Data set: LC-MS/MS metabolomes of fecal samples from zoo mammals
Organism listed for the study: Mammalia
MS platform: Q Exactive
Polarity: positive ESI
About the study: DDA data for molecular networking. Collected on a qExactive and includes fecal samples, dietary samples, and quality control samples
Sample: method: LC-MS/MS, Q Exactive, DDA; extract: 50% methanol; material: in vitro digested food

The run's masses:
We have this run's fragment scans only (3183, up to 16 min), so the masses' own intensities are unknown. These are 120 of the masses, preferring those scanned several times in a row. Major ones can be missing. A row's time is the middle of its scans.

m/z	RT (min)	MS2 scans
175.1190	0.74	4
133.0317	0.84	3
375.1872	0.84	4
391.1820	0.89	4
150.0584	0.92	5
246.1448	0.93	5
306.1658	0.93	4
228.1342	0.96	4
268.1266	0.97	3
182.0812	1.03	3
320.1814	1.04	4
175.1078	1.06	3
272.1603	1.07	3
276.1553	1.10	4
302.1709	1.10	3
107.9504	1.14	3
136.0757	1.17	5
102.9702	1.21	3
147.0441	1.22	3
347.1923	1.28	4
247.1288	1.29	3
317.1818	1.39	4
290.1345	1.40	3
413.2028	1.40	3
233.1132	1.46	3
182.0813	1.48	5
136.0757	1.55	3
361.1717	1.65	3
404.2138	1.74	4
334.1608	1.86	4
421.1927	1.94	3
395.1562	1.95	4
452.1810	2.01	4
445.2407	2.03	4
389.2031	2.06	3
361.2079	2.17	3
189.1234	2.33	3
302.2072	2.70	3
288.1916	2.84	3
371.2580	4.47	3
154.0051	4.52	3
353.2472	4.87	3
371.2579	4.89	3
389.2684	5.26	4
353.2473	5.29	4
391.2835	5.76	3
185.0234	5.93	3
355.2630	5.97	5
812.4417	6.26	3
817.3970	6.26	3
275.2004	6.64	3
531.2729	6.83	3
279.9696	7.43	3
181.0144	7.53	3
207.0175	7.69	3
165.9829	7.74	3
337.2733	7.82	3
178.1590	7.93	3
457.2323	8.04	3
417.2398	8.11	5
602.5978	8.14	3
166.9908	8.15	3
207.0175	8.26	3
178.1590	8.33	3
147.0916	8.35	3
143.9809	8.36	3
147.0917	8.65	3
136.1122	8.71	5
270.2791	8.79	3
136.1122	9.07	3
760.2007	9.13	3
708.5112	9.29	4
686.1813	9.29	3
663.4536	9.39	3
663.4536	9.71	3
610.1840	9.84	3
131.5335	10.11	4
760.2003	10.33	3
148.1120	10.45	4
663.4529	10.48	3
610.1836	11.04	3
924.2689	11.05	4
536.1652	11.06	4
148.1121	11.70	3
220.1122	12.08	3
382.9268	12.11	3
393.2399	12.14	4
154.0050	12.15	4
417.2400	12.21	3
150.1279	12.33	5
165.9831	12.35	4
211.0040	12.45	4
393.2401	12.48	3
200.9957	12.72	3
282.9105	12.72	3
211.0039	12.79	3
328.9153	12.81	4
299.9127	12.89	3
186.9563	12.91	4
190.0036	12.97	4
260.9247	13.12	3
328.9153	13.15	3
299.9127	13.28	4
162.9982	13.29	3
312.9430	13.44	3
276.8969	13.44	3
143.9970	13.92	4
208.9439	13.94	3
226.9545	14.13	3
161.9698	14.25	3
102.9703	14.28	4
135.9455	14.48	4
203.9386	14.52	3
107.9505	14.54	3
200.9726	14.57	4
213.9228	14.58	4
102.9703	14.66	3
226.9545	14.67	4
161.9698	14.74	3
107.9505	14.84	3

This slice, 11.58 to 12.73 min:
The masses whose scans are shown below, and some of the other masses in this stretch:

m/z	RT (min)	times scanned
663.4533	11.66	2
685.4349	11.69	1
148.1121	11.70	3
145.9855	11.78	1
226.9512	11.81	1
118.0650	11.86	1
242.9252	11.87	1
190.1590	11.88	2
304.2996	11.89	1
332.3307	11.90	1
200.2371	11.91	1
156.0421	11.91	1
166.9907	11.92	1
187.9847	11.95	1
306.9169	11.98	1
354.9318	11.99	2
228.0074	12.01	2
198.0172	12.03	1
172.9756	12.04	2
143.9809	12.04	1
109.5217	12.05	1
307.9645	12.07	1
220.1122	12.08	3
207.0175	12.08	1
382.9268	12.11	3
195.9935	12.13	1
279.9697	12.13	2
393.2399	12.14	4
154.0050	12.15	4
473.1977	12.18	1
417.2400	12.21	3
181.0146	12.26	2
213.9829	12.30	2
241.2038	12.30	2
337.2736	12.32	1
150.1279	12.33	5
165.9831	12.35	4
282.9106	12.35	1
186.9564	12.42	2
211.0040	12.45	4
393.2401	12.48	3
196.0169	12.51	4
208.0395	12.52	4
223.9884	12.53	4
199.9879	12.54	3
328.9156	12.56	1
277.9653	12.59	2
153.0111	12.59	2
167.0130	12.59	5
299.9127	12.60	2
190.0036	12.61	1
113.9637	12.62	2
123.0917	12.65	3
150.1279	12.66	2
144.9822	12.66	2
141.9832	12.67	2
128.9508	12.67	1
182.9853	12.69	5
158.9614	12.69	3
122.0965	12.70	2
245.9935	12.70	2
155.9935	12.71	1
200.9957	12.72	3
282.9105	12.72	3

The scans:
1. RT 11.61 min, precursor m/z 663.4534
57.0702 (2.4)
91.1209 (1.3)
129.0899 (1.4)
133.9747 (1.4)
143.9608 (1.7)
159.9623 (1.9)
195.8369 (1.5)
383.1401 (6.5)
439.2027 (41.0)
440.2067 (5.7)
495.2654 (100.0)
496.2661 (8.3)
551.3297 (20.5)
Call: [M+H]+ of C42H63O4P, probably Tris(2,4-di-tert-butylphenyl)phosphate, CC(C)(C)c1ccc(OP(=O)(Oc2ccc(C(C)(C)C)cc2C(C)(C)C)Oc2ccc(C(C)(C)C)cc2C(C)(C)C)c(C(C)(C)C)c1. Class: Organic phosphoric acids and derivatives.
Structure candidates for C42H63O4P [M+H]+, most likely first: 81% Tris(2,4-di-tert-butylphenyl)phosphate, CC(C)(C)c1ccc(OP(=O)(Oc2ccc(C(C)(C)C)cc2C(C)(C)C)Oc2ccc(C(C)(C)C)cc2C(C)(C)C)c(C(C)(C)C)c1; 19% other
Annotated peaks: 551.3297: C34H48O4P+ (loss of C8H16); 495.2654: C30H40O4P+ (loss of C12H24); 439.2027: C26H32O4P+; 383.1401: C22H24O4P+

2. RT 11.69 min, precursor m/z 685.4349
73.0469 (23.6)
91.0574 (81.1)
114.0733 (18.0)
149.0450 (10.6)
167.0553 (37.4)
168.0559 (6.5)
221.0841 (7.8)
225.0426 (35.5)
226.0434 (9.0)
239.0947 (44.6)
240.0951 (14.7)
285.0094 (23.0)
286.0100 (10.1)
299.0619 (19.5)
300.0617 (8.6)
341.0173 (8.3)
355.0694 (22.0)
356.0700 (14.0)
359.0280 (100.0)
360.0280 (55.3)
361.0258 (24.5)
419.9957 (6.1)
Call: Elutes with scan 1, and together they fit one molecule, C42H63O4P, as [M+H]+ there and [M+Na]+ here. The ion is then C42H63NaO4P+.

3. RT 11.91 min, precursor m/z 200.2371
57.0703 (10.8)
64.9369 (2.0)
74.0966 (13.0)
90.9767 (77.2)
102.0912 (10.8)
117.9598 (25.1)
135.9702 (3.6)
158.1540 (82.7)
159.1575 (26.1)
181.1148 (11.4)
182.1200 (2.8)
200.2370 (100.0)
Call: Ion formula probably C13H30N+. Much of the strong signal is not assigned to this ion.

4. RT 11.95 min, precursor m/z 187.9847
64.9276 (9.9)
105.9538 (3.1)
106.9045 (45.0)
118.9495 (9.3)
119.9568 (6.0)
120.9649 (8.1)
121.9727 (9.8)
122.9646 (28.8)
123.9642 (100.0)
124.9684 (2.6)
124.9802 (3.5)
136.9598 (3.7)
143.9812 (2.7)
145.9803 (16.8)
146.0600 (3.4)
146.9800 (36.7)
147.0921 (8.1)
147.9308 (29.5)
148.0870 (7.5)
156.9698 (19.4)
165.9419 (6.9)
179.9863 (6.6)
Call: Reads as inorganic or metal-containing ion.

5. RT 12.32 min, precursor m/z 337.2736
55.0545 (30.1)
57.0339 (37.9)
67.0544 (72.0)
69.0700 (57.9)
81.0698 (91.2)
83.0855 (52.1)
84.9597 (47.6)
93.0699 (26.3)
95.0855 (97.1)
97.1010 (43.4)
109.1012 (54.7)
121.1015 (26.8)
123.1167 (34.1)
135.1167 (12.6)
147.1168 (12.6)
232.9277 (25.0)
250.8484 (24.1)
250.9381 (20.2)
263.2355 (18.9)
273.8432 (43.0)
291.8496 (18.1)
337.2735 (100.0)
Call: Likely the lipid MG 18:2 (C21H38O4, [M+H-H2O]+).
Annotated peaks: 337.2735: C21H37O3+ (precursor); 147.1168: C11H15+ (loss of C10H22O3); 135.1167: C10H15+; 123.1167: C9H15+; 121.1015: C9H13+; 109.1012: C8H13+; 97.1010: C7H13+; 95.0855: C7H11+; 93.0699: C7H9+; 83.0855: C6H11+; 81.0698: C6H9+; 69.0700: C5H9+; 67.0544: C5H7+; 57.0339: C3H5O+; 55.0545: C4H7+

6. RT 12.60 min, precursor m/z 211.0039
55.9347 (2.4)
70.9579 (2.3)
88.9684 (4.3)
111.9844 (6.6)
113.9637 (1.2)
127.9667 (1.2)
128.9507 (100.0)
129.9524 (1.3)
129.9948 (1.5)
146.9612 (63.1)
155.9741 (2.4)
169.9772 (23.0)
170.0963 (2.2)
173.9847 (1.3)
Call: Reads as inorganic or metal-containing ion.

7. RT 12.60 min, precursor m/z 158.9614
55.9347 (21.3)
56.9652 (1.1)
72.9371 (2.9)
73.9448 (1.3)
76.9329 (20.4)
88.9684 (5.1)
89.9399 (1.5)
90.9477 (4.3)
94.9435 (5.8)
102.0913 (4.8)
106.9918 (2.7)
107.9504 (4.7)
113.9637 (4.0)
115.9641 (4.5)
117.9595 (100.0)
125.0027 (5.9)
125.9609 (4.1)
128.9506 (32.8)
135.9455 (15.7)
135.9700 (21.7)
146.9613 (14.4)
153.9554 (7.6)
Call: Reads as salt cluster ion.

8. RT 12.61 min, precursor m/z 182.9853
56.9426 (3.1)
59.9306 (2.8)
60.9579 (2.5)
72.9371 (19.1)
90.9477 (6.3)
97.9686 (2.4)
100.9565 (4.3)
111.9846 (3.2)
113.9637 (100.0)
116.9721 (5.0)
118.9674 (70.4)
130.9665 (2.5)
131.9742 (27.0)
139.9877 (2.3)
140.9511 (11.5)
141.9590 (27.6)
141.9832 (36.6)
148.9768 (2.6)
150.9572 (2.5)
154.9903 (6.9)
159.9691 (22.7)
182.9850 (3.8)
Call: Reads as inorganic or metal-containing ion.

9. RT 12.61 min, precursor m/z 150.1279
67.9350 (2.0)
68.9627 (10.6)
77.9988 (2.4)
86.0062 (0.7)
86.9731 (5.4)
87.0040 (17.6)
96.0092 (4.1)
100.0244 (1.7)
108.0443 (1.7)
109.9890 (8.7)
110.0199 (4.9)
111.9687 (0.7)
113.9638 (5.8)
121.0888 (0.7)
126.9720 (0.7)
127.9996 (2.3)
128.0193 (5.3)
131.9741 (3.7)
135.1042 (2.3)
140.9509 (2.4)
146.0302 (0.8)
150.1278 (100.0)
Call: Ion formula probably C10H16N+. The call may need more than this one scan.

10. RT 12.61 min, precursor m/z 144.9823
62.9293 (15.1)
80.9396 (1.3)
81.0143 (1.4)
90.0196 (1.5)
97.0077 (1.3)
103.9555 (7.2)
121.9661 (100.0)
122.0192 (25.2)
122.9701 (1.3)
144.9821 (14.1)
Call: Reads as inorganic or metal-containing ion.

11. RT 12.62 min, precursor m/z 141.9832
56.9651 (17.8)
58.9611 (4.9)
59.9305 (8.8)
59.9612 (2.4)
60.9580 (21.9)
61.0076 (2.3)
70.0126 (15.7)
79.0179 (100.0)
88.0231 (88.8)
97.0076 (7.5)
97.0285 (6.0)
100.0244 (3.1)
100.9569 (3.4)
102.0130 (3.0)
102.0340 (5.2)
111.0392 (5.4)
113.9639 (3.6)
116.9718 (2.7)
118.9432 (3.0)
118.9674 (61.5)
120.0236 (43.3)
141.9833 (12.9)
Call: Reads as inorganic or metal-containing ion. A better scan would help confirm this.

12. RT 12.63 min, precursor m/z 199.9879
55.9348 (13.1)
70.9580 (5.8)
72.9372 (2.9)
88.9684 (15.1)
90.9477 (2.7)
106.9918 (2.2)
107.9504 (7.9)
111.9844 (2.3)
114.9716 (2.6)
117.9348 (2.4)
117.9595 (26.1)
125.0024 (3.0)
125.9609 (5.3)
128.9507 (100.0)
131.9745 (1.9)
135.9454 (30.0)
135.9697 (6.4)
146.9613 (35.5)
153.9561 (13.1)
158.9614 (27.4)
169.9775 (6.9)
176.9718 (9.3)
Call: Reads as inorganic or metal-containing ion.

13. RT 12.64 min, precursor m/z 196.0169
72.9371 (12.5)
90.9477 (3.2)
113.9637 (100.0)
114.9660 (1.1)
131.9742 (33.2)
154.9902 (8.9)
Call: Reads as inorganic or metal-containing ion.

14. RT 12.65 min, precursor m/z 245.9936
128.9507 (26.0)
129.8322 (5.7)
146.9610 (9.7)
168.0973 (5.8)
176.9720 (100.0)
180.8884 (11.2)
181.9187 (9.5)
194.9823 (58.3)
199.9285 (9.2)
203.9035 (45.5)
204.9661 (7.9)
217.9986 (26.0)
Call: Reads as inorganic or metal-containing ion.

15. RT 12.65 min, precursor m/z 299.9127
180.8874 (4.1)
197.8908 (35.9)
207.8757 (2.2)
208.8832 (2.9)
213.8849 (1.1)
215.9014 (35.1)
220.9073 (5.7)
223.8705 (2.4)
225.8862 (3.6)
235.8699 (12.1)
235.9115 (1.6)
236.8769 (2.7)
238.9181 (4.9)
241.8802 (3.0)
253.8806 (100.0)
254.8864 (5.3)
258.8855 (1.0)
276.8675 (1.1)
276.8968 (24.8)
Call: Reads as inorganic or metal-containing ion.

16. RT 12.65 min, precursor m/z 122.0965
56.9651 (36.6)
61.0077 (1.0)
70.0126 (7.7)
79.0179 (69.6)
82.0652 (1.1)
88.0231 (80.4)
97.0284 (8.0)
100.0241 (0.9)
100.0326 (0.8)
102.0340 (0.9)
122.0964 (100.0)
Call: Ion formula probably C8H12N+. The call may need more than this one scan. Much of the strong signal is not assigned to this ion.

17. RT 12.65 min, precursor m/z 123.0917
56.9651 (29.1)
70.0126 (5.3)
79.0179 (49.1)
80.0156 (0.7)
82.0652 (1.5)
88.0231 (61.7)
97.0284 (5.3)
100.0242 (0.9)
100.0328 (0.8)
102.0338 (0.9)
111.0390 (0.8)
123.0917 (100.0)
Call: Ion formula probably C7H11N2+. The call may need more than this one scan.

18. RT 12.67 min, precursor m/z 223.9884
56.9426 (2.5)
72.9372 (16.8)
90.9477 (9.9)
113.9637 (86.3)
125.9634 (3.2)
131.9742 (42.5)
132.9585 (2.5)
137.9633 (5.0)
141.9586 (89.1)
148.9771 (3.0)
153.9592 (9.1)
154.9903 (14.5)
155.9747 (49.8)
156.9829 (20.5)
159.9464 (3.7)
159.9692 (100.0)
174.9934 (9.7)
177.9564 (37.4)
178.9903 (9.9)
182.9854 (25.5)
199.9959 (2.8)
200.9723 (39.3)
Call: Reads as inorganic or metal-containing ion.

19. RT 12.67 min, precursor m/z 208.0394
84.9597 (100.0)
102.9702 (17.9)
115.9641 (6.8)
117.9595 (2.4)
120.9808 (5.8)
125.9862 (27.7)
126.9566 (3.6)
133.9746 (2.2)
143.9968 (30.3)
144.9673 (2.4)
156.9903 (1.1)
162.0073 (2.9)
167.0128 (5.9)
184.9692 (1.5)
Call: Probably not a sample metabolite as such: calcium adduct ion, CaC7H10N3O2+.

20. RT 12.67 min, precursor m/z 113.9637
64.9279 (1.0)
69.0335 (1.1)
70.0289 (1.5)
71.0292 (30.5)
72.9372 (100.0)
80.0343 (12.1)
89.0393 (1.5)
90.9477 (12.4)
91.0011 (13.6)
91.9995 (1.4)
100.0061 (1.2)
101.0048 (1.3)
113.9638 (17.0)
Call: Probably not a sample metabolite as such: iron adduct ion, FeC2H4NO+.

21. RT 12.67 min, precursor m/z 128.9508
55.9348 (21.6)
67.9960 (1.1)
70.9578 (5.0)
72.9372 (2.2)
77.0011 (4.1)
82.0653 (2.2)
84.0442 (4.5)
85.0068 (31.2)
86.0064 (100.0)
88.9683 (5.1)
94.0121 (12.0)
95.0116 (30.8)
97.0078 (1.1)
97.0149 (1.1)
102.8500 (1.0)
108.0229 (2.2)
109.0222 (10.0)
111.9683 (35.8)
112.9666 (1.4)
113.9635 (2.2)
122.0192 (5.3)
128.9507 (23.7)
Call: Reads as inorganic or metal-containing ion. A better scan would help confirm this.

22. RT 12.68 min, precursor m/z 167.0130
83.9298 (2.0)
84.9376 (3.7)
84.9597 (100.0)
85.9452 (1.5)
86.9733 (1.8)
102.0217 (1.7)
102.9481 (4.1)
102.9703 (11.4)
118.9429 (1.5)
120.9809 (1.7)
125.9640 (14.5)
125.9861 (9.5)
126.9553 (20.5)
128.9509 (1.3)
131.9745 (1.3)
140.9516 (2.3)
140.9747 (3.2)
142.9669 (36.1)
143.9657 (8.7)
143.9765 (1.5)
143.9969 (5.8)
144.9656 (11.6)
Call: Reads as inorganic or metal-containing ion.

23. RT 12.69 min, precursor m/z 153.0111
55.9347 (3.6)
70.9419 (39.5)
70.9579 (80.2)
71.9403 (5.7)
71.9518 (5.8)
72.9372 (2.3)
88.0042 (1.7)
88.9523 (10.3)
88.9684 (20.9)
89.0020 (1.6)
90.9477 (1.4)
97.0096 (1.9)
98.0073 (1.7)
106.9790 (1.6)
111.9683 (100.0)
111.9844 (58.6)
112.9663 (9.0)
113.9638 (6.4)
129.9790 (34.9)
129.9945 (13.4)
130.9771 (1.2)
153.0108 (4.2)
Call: Reads as inorganic or metal-containing ion.

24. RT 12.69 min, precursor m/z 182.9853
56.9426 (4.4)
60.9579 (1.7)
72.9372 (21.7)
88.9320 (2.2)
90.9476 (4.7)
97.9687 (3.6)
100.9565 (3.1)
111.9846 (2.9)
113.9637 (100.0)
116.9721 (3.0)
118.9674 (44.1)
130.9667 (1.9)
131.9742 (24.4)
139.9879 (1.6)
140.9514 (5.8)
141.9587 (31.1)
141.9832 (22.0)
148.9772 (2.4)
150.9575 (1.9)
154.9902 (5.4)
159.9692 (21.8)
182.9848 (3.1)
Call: Reads as inorganic or metal-containing ion.

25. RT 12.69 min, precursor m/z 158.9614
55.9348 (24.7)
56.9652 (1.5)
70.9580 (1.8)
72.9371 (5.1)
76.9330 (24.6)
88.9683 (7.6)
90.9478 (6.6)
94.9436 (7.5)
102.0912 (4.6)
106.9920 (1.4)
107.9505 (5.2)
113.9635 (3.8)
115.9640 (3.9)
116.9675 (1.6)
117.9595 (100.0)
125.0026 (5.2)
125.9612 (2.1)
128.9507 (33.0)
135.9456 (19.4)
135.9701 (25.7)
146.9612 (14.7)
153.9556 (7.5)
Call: Reads as salt cluster ion.

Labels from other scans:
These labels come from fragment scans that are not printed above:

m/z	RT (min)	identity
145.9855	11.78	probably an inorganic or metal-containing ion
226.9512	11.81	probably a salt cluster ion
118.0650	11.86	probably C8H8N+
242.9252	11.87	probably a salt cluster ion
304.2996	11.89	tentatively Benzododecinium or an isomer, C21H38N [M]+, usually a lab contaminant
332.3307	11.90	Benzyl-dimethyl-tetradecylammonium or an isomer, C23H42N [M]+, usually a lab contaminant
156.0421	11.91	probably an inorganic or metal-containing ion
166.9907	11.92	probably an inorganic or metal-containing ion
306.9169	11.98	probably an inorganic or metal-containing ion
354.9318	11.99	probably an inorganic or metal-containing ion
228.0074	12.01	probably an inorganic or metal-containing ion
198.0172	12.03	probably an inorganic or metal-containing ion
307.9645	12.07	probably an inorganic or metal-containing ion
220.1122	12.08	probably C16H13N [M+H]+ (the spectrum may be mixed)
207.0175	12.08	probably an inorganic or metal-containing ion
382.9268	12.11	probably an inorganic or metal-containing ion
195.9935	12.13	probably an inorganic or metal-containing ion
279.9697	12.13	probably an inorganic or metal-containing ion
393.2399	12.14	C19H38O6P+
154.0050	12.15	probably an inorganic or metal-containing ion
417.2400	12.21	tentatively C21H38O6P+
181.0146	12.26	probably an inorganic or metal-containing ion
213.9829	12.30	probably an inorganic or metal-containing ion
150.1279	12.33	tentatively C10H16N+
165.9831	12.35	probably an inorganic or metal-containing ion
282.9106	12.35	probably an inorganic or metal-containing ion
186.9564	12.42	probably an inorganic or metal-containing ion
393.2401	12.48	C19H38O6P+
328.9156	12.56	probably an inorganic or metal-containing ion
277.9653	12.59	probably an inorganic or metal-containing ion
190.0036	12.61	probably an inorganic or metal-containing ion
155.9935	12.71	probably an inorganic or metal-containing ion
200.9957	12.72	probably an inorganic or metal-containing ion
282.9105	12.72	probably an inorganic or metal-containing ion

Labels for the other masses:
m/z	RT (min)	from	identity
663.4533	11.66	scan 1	likely Tris(2,4-di-tert-butylphenyl)phosphate, C42H63O4P [M+H]+, usually a lab contaminant
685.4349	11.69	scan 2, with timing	probably [M+Na]+ of the molecule that gives 663.4533 (likely Tris(2,4-di-tert-butylphenyl)phosphate), usually a lab contaminant
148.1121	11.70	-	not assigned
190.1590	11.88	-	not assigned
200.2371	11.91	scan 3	tentatively C13H30N+ (the spectrum may be mixed)
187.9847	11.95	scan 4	probably an inorganic or metal-containing ion
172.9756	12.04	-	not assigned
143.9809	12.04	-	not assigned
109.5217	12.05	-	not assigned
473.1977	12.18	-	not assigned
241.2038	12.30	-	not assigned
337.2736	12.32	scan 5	likely MG 18:2, C21H38O4 [M+H-H2O]+
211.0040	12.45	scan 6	probably an inorganic or metal-containing ion
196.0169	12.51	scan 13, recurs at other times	probably an inorganic or metal-containing ion (perhaps background, or a peak's tail)
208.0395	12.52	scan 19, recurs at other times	probably a calcium adduct ion (perhaps background, or a peak's tail)
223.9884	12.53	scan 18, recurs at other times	probably an inorganic or metal-containing ion (perhaps background, or a peak's tail)
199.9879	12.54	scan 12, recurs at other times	probably an inorganic or metal-containing ion (perhaps background, or a peak's tail)
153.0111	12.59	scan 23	probably an inorganic or metal-containing ion
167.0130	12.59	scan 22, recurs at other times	probably an inorganic or metal-containing ion (perhaps background, or a peak's tail)
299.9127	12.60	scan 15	probably an inorganic or metal-containing ion
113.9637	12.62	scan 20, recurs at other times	probably an iron adduct ion (perhaps background, or a peak's tail)
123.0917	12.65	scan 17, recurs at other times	tentatively C7H11N2+ (perhaps background, or a peak's tail)
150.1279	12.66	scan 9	tentatively C10H16N+
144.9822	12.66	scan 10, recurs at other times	probably an inorganic or metal-containing ion (perhaps background, or a peak's tail)
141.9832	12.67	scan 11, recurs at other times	probably an inorganic or metal-containing ion (perhaps background, or a peak's tail)
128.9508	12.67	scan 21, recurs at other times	probably an inorganic or metal-containing ion (perhaps background, or a peak's tail)
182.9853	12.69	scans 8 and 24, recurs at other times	probably an inorganic or metal-containing ion (perhaps background, or a peak's tail)
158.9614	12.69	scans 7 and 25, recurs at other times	probably a salt cluster ion (perhaps background, or a peak's tail)
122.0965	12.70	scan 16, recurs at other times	tentatively C8H12N+ (the spectrum may be mixed) (perhaps background, or a peak's tail)
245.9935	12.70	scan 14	probably an inorganic or metal-containing ion

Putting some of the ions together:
- At 11.66 min, 2 masses probably come from one molecule, likely Tris(2,4-di-tert-butylphenyl)phosphate (C42H63O4P), usually a lab contaminant: 663.4533 [M+H]+ and 685.4349 [M+Na]+.